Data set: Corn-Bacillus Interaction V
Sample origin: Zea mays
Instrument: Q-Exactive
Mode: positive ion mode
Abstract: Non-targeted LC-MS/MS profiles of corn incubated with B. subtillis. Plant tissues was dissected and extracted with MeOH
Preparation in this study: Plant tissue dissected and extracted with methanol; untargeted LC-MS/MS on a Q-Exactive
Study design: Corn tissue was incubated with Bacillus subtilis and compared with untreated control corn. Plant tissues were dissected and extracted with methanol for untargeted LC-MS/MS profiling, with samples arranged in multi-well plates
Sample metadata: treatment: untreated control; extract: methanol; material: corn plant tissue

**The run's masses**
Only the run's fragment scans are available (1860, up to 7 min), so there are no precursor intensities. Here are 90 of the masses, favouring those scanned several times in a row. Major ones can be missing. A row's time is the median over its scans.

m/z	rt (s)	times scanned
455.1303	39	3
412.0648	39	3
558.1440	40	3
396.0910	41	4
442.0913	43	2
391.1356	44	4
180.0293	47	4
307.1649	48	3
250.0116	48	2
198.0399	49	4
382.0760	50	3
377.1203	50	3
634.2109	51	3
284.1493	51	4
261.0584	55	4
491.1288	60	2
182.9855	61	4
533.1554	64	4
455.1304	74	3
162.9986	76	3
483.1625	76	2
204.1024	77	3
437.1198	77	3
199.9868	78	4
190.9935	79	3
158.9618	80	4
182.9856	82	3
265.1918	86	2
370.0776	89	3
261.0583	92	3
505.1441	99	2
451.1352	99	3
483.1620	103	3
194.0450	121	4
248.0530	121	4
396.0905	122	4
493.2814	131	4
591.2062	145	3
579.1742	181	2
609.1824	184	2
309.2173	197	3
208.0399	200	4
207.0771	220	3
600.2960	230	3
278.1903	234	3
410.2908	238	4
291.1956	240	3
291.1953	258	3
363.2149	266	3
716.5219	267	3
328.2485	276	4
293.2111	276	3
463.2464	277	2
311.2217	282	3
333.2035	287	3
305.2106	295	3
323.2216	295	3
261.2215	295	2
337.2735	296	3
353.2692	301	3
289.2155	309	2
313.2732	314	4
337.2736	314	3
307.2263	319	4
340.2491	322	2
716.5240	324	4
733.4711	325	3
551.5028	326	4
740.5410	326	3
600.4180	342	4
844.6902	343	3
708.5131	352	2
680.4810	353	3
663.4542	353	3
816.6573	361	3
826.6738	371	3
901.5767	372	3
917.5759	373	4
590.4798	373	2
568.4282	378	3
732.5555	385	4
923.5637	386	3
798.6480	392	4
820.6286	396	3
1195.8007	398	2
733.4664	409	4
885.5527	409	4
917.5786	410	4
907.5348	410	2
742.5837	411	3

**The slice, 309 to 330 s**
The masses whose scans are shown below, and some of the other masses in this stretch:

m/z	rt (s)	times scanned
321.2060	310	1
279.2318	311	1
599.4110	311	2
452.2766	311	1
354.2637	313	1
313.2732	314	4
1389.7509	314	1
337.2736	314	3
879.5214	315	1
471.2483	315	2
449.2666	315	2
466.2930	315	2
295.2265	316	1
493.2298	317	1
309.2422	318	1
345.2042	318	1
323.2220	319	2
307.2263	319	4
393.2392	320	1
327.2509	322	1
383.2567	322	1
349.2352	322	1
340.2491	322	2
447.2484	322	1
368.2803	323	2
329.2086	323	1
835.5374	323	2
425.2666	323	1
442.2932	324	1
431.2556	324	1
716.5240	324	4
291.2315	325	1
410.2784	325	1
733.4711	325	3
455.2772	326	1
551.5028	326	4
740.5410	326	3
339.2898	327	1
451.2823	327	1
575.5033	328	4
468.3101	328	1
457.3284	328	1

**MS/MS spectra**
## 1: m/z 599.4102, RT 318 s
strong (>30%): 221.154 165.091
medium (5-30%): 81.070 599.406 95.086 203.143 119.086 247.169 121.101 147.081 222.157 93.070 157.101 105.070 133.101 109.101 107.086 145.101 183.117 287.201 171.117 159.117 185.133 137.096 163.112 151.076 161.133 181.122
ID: Tentative composition C40H55O4+. Confidence 0.81.
Peak formulas, by exact mass: 81.070 C6H9+; 93.070 C7H9+; 95.086 C7H11+; 105.070 C8H9+; 107.086 C8H11+; 109.101 C8H13+; 119.086 C9H11+; 121.101 C9H13+; 133.101 C10H13+; 137.096 C9H13O+; 145.101 C11H13+; 147.081 C10H11O+; 151.076 C9H11O2+; 157.101 C12H13+; 159.117 C12H15+; 161.133 C12H17+; 163.112 C11H15O+; 165.091 C10H13O2+; 171.117 C13H15+; 181.122 C11H17O2+; 183.117 C14H15+; 185.133 C14H17+; 203.143 C14H19O+; 221.154 C14H21O2+; 247.169 C16H23O2+; 287.201 C19H27O2+; 599.406 C40H55O4+ precursor

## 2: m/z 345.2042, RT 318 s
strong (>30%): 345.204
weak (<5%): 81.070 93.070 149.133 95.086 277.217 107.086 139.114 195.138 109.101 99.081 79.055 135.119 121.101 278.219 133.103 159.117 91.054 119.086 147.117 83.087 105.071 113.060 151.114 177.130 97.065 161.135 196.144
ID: Tentative composition C19H30NaO4+. Confidence 0.63.
Peak formulas, by exact mass: 79.055 C6H7+; 81.070 C6H9+; 83.087 C6H11+; 91.054 C7H7+; 93.070 C7H9+; 95.086 C7H11+; 97.065 C6H9O+; 99.081 C6H11O+; 107.086 C8H11+; 109.101 C8H13+; 113.060 C6H9O2+; 119.086 C9H11+; 121.101 C9H13+; 147.117 C11H15+ (C8H15NaO4 lost); 149.133 C11H17+ (C8H13NaO4 lost); 159.117 C12H15+ (C7H15NaO4 lost); 195.138 C12H19O2+ (C7H11NaO2 lost); 277.217 C18H29O2+ (CHNaO2 lost); 345.204 C19H30NaO4+ precursor

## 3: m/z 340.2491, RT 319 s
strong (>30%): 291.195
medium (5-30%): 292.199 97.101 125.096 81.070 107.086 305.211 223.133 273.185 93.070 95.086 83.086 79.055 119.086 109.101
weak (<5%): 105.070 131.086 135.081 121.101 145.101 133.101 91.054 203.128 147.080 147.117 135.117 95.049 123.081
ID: Tentatively the lipid FA 18:4;O2 methyl ester (C19H30O4, [M+NH4]+). Confidence 0.56.
Peak formulas, by exact mass: 79.055 C6H7+; 81.070 C6H9+; 83.086 C6H11+; 91.054 C7H7+; 93.070 C7H9+; 95.086 C7H11+; 97.101 C7H13+; 105.070 C8H9+; 107.086 C8H11+; 109.101 C8H13+; 119.086 C9H11+; 121.101 C9H13+; 125.096 C8H13O+; 131.086 C10H11+; 133.101 C10H13+; 135.081 C9H11O+; 145.101 C11H13+; 223.133 C13H19O3+ (C6H15NO lost); 273.185 C18H25O2+; 291.195 C18H27O3+; 305.211 C19H29O3+ (H2O + NH3 lost)

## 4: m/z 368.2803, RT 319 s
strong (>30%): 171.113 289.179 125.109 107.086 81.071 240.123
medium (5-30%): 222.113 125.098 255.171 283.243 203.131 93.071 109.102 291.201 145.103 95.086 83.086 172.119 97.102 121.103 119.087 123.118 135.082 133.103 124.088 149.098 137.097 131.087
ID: Composition C21H38NO4+; not identified further. A better scan would help confirm this.

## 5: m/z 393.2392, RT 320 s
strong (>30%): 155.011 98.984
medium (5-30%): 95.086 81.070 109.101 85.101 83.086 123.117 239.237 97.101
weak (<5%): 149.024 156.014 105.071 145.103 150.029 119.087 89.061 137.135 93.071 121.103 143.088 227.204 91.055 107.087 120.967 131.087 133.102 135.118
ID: Composition C19H38O6P+; not identified further. Confidence 0.99. Class: Glycerophospholipids.
Peak formulas, by exact mass: 81.070 C6H9+; 83.086 C6H11+; 85.101 C6H13+; 95.086 C7H11+; 97.101 C7H13+; 98.984 H4O4P+; 109.101 C8H13+; 123.117 C9H15+; 149.024 C8H5O3+; 155.011 C3H8O5P+; 239.237 C16H31O+ (C3H7O5P lost)

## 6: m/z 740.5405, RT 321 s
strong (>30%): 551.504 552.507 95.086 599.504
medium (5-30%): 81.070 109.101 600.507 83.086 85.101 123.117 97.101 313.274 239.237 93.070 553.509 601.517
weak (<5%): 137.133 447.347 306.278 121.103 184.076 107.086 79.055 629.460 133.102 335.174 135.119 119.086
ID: Level 4: C38H79NO10P+.
Peak formulas, by exact mass: 79.055 C6H7+; 81.070 C6H9+; 83.086 C6H11+; 85.101 C6H13+; 93.070 C7H9+; 95.086 C7H11+; 97.101 C7H13+; 107.086 C8H11+; 109.101 C8H13+; 123.117 C9H15+; 137.133 C10H17+; 184.076 C12H10NO+; 239.237 C16H31O+; 306.278 C20H36NO+; 313.274 C19H37O3+; 551.504 C35H67O4+

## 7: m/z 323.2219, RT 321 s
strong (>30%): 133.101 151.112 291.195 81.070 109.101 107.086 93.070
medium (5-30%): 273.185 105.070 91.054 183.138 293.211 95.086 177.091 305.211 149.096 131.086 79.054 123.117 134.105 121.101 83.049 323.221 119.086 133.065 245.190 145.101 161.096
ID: Comes out with scan 3, and together they fit one molecule, C19H30O4, as [M+NH4]+ there and [M+H]+ here. Tentatively the lipid FA 18:4;O2 methyl ester (C19H30O4, [M+H]+). Confidence 0.51.
Peak formulas, by exact mass: 79.054 C6H7+; 81.070 C6H9+; 83.049 C5H7O+; 91.054 C7H7+; 93.070 C7H9+; 95.086 C7H11+; 105.070 C8H9+; 107.086 C8H11+; 109.101 C8H13+; 119.086 C9H11+; 121.101 C9H13+; 123.117 C9H15+; 131.086 C10H11+ (C9H20O4 lost); 133.065 C9H9O+ (C10H22O3 lost); 133.101 C10H13+ (C9H18O4 lost); 145.101 C11H13+ (C8H18O4 lost); 149.096 C10H13O+ (C9H18O3 lost); 151.112 C10H15O+ (C9H16O3 lost); 161.096 C11H13O+ (C8H18O3 lost); 177.091 C11H13O2+ (C8H18O2 lost); 183.138 C11H19O2+ (C8H12O2 lost); 245.190 C17H25O+ (C2H6O3 lost); 273.185 C18H25O2+; 291.195 C18H27O3+ (CH4O lost); 293.211 C18H29O3+ (CH2O lost); 305.211 C19H29O3+ (H2O lost); 323.221 C19H31O4+ precursor

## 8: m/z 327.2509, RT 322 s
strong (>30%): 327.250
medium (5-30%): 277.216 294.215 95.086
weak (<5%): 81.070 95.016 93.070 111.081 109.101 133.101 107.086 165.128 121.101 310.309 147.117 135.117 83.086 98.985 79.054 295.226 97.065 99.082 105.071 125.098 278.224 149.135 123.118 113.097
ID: C17H36NaO4+; most likely C17H36O4 as [M+Na]+. No structure assigned. Confidence 0.89. Class: Organooxygen compounds. Another ion of the same compound would help confirm this.
Peak formulas, by exact mass: 79.054 C6H7+; 81.070 C6H9+; 83.086 C6H11+; 93.070 C7H9+; 95.086 C7H11+; 97.065 C6H9O+; 99.082 C6H11O+; 105.071 C8H9+; 107.086 C8H11+; 109.101 C8H13+; 111.081 C7H11O+; 121.101 C9H13+; 133.101 C10H13+; 135.117 C10H15+; 147.117 C11H15+; 165.128 C11H17O+; 295.226 C16H32NaO3+ (CH4O lost); 327.250 C17H36NaO4+ precursor

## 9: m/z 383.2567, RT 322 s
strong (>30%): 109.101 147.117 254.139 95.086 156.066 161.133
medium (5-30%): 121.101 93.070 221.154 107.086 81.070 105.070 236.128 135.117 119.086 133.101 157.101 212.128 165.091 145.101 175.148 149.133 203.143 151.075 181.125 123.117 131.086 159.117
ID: C25H35O3+; most likely C25H34O3 as [M+H]+. No structure assigned. Confidence 0.88.
Peak formulas, by exact mass: 81.070 C6H9+; 93.070 C7H9+; 95.086 C7H11+; 105.070 C8H9+; 107.086 C8H11+; 109.101 C8H13+; 119.086 C9H11+; 121.101 C9H13+; 123.117 C9H15+; 131.086 C10H11+; 133.101 C10H13+; 135.117 C10H15+; 145.101 C11H13+; 147.117 C11H15+; 149.133 C11H17+; 151.075 C9H11O2+; 157.101 C12H13+; 159.117 C12H15+; 161.133 C12H17+; 165.091 C10H13O2+; 175.148 C13H19+; 203.143 C14H19O+ (C11H16O2 lost); 221.154 C14H21O2+ (C11H14O lost)

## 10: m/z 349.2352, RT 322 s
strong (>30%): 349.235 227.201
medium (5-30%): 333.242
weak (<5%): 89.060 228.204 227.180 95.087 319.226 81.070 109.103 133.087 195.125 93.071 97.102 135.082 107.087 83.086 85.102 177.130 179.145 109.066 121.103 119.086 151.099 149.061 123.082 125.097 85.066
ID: C19H34NaO4+; most likely C19H34O4 as [M+Na]+. No structure assigned. Confidence 0.91. Class: Fatty Acyls. Another ion of the same compound would help confirm this.
Peak formulas, by exact mass: 81.070 C6H9+; 95.087 C7H11+; 227.180 C17H23+; 227.201 C14H27O2+ (C5H7NaO2 lost); 349.235 C19H34NaO4+ precursor

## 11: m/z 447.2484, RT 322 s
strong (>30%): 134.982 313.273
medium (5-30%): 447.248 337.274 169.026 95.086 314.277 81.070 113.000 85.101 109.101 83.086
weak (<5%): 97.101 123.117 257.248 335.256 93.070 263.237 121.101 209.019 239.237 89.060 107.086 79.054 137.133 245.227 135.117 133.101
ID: Tentatively CCCCCCCCCCCCCCCC(=O)OCC(O)COP(=O)(O)OC or a related isomer (C20H41O7P, [M+Na]+). Confidence 0.52.
Peak formulas, by exact mass: 81.070 C6H9+; 83.086 C6H11+; 85.101 C6H13+; 95.086 C7H11+; 97.101 C7H13+; 109.101 C8H13+; 123.117 C9H15+; 134.982 CH5NaO4P+; 313.273 C19H37O3+ (CH4NaO4P lost); 447.248 C20H41NaO7P+ precursor
Structure candidates for C20H41O7P [M+Na]+, most likely first: CCCCCCCCCCCCCCCC(=O)OCC(O)COP(=O)(O)OC, p=41%; CCCCCCCCCCCCCCCC(=O)OC(CO)COP(=O)(O)OC (in silico), p=3%; something else, p=56%

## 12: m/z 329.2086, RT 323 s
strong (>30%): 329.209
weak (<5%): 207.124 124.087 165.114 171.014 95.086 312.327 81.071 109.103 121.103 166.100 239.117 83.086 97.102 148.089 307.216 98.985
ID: Composition C19H30NaO3+; not identified further. Another ion of the same compound would help confirm this.

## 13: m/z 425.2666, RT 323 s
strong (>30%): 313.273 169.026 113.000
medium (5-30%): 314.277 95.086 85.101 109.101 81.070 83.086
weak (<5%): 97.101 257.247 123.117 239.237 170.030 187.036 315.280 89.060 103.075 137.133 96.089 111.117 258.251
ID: Comes out with scan 11, and the two masses fit one molecule, C20H41O7P, as [M+Na]+ there and [M+H]+ here. Tentatively CCCCCCCCCCCCCCCC(=O)OCC(O)COP(=O)(O)OC or a related isomer (C20H41O7P, [M+H]+). Confidence 0.62. Class: Glycerophospholipids.
Peak formulas, by exact mass: 81.070 C6H9+; 83.086 C6H11+; 85.101 C6H13+; 95.086 C7H11+; 97.101 C7H13+; 109.101 C8H13+; 113.000 CH6O4P+; 123.117 C9H15+; 169.026 C4H10O5P+; 257.247 C16H33O2+ (C4H9O5P lost); 313.273 C19H37O3+ (CH5O4P lost)

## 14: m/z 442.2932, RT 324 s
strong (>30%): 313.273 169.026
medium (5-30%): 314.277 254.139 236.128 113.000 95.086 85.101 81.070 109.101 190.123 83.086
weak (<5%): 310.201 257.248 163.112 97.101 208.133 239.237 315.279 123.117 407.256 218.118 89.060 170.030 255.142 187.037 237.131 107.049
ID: Elutes with scan 11, and together they fit one molecule, C20H41O7P, as [M+Na]+ there and [M+NH4]+ here. Tentatively CCCCCCCCCCCCCCCC(=O)OCC(O)COP(=O)(O)OC or a related isomer (C20H41O7P, [M+NH4]+). Confidence 0.52. Class: Glycerophospholipids.
Peak formulas, by exact mass: 81.070 C6H9+; 83.086 C6H11+; 85.101 C6H13+; 95.086 C7H11+; 109.101 C8H13+; 113.000 CH6O4P+; 169.026 C4H10O5P+; 190.123 C12H16NO+; 236.128 C13H18NO3+; 310.201 C17H28NO4+; 313.273 C19H37O3+

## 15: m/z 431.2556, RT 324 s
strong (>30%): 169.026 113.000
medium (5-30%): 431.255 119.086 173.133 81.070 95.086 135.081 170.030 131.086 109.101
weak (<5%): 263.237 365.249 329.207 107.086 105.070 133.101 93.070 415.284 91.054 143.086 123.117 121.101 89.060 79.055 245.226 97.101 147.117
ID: Formula candidates: C22H40O6P+ 0.59; C27H36NaO3+ 0.08. Top candidate: [M+H]+ of C22H39O6P. If C22H40O6P+: assigned product ions: 263.237 C18H31O+, 173.133 C13H17+, 169.026 C4H10O5P+, 135.081 C9H11O+, 131.086 C10H11+, 119.086 C9H11+, 113.000 CH6O4P+, 109.101 C8H13+, 95.086 C7H11+, 81.070 C6H9+. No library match.

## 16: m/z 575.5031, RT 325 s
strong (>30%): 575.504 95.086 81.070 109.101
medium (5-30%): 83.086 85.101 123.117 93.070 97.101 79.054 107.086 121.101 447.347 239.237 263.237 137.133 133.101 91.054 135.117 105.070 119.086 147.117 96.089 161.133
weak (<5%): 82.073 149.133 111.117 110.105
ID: Tentative composition C37H67O4+.
Peak formulas, by exact mass: 79.054 C6H7+; 81.070 C6H9+; 83.086 C6H11+; 85.101 C6H13+; 91.054 C7H7+; 93.070 C7H9+; 95.086 C7H11+; 97.101 C7H13+; 105.070 C8H9+; 107.086 C8H11+; 109.101 C8H13+; 111.117 C8H15+; 119.086 C9H11+; 121.101 C9H13+; 123.117 C9H15+; 133.101 C10H13+; 135.117 C10H15+; 137.133 C10H17+; 147.117 C11H15+; 149.133 C11H17+; 161.133 C12H17+; 239.237 C16H31O+; 263.237 C18H31O+; 447.347 C28H47O4+ (C9H20 lost); 575.504 C37H67O4+ precursor

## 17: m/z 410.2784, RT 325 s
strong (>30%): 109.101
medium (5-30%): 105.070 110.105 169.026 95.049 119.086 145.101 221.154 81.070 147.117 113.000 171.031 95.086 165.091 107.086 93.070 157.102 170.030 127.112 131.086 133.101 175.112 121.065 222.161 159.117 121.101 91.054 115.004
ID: Low-mass fragments fit 159.117 C12H15+, 157.102 C12H13+, 147.117 C11H15+, 145.101 C11H13+, 133.101 C10H13+, 131.086 C10H11+, 127.112 C8H15O+, 121.101 C9H13+, 121.065 C8H9O+, 119.086 C9H11+, 109.101 C8H13+, 107.086 C8H11+, 105.070 C8H9+, 95.086 C7H11+, 95.049 C6H7O+, 93.070 C7H9+, 91.054 C7H7+, 81.070 C6H9+. No confident formula. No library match.

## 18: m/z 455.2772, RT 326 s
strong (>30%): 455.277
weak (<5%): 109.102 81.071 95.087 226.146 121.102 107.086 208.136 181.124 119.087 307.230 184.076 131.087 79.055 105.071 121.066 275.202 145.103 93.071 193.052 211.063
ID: Tentative composition C26H40NaO5+. Confidence 0.61.
Peak formulas, by exact mass: 79.055 C6H7+; 81.071 C6H9+; 93.071 C7H9+; 95.087 C7H11+; 105.071 C8H9+; 107.086 C8H11+; 119.087 C9H11+; 121.066 C8H9O+; 121.102 C9H13+; 275.202 C18H27O2+ (C8H13NaO3 lost); 455.277 C26H40NaO5+ precursor

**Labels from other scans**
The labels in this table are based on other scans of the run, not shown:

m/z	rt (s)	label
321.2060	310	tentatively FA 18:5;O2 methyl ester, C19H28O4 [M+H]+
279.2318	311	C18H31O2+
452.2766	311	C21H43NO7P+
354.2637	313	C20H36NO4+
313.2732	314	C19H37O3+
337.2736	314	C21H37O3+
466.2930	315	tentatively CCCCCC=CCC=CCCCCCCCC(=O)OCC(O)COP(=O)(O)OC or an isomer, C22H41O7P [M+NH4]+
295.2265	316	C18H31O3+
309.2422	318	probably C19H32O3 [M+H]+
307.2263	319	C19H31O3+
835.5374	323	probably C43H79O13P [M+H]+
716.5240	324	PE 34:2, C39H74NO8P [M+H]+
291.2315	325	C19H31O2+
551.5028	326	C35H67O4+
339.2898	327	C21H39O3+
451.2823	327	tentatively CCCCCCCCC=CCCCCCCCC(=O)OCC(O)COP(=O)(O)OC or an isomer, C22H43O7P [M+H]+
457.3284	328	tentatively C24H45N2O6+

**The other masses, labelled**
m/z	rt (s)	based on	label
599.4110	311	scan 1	tentatively C40H55O4+
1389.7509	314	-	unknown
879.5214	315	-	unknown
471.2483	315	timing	probably [M+Na]+ of the molecule that gives 466.2930 (tentatively CCCCCC=CCC=CCCCCCCCC(=O)OCC(O)COP(=O)(O)OC or an isomer)
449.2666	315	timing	probably [M+H]+ of the molecule that gives 466.2930 (tentatively CCCCCC=CCC=CCCCCCCCC(=O)OCC(O)COP(=O)(O)OC or an isomer)
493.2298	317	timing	probably [M+2Na-H]+ of the molecule that gives 466.2930 (tentatively CCCCCC=CCC=CCCCCCCCC(=O)OCC(O)COP(=O)(O)OC or an isomer)
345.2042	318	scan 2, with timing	probably [M+Na]+ of the molecule that gives 323.2220 (tentatively FA 18:4;O2 methyl ester)
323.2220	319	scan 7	tentatively FA 18:4;O2 methyl ester, C19H30O4 [M+H]+
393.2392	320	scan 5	C19H38O6P+
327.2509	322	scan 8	probably C17H36O4 [M+Na]+
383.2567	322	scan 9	probably C25H34O3 [M+H]+
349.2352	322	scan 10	probably C19H34O4 [M+Na]+
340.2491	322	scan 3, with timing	probably [M+NH4]+ of the molecule that gives 323.2220 (tentatively FA 18:4;O2 methyl ester)
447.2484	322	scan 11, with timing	probably [M+Na]+ of the molecule that gives 425.2666 (tentatively CCCCCCCCCCCCCCCC(=O)OCC(O)COP(=O)(O)OC or an isomer)
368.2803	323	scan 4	probably C21H38NO4+
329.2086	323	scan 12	probably C19H30NaO3+
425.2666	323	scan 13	tentatively CCCCCCCCCCCCCCCC(=O)OCC(O)COP(=O)(O)OC or an isomer, C20H41O7P [M+H]+
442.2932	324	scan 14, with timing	probably [M+NH4]+ of the molecule that gives 425.2666 (tentatively CCCCCCCCCCCCCCCC(=O)OCC(O)COP(=O)(O)OC or an isomer)
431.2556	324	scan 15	unknown
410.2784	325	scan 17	unknown
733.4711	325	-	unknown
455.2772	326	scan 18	tentatively C26H40NaO5+
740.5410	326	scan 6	C38H79NO10P+
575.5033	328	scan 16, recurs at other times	tentatively C37H67O4+ (perhaps background, or a peak's tail)
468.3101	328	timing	probably [M+NH4]+ of the molecule that gives 451.2823 (tentatively CCCCCCCCC=CCCCCCCCC(=O)OCC(O)COP(=O)(O)OC or an isomer)

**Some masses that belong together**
- At 315 s, 4 masses probably come from one molecule, tentatively CCCCCC=CCC=CCCCCCCCC(=O)OCC(O)COP(=O)(O)OC or an isomer (C22H41O7P): 466.2930 [M+NH4]+, 449.2666 [M+H]+, 471.2483 [M+Na]+ and 493.2298 [M+2Na-H]+.
- At 319 s, 3 masses probably come from one molecule, tentatively FA 18:4;O2 methyl ester (C19H30O4): 323.2220 [M+H]+, 345.2042 [M+Na]+ and 340.2491 [M+NH4]+.
- At 323 s, 3 masses probably come from one molecule, tentatively CCCCCCCCCCCCCCCC(=O)OCC(O)COP(=O)(O)OC or an isomer (C20H41O7P): 425.2666 [M+H]+, 447.2484 [M+Na]+ and 442.2932 [M+NH4]+.
- At 327 s, 2 masses probably come from one molecule, tentatively CCCCCCCCC=CCCCCCCCC(=O)OCC(O)COP(=O)(O)OC or an isomer (C22H43O7P): 451.2823 [M+H]+ and 468.3101 [M+NH4]+.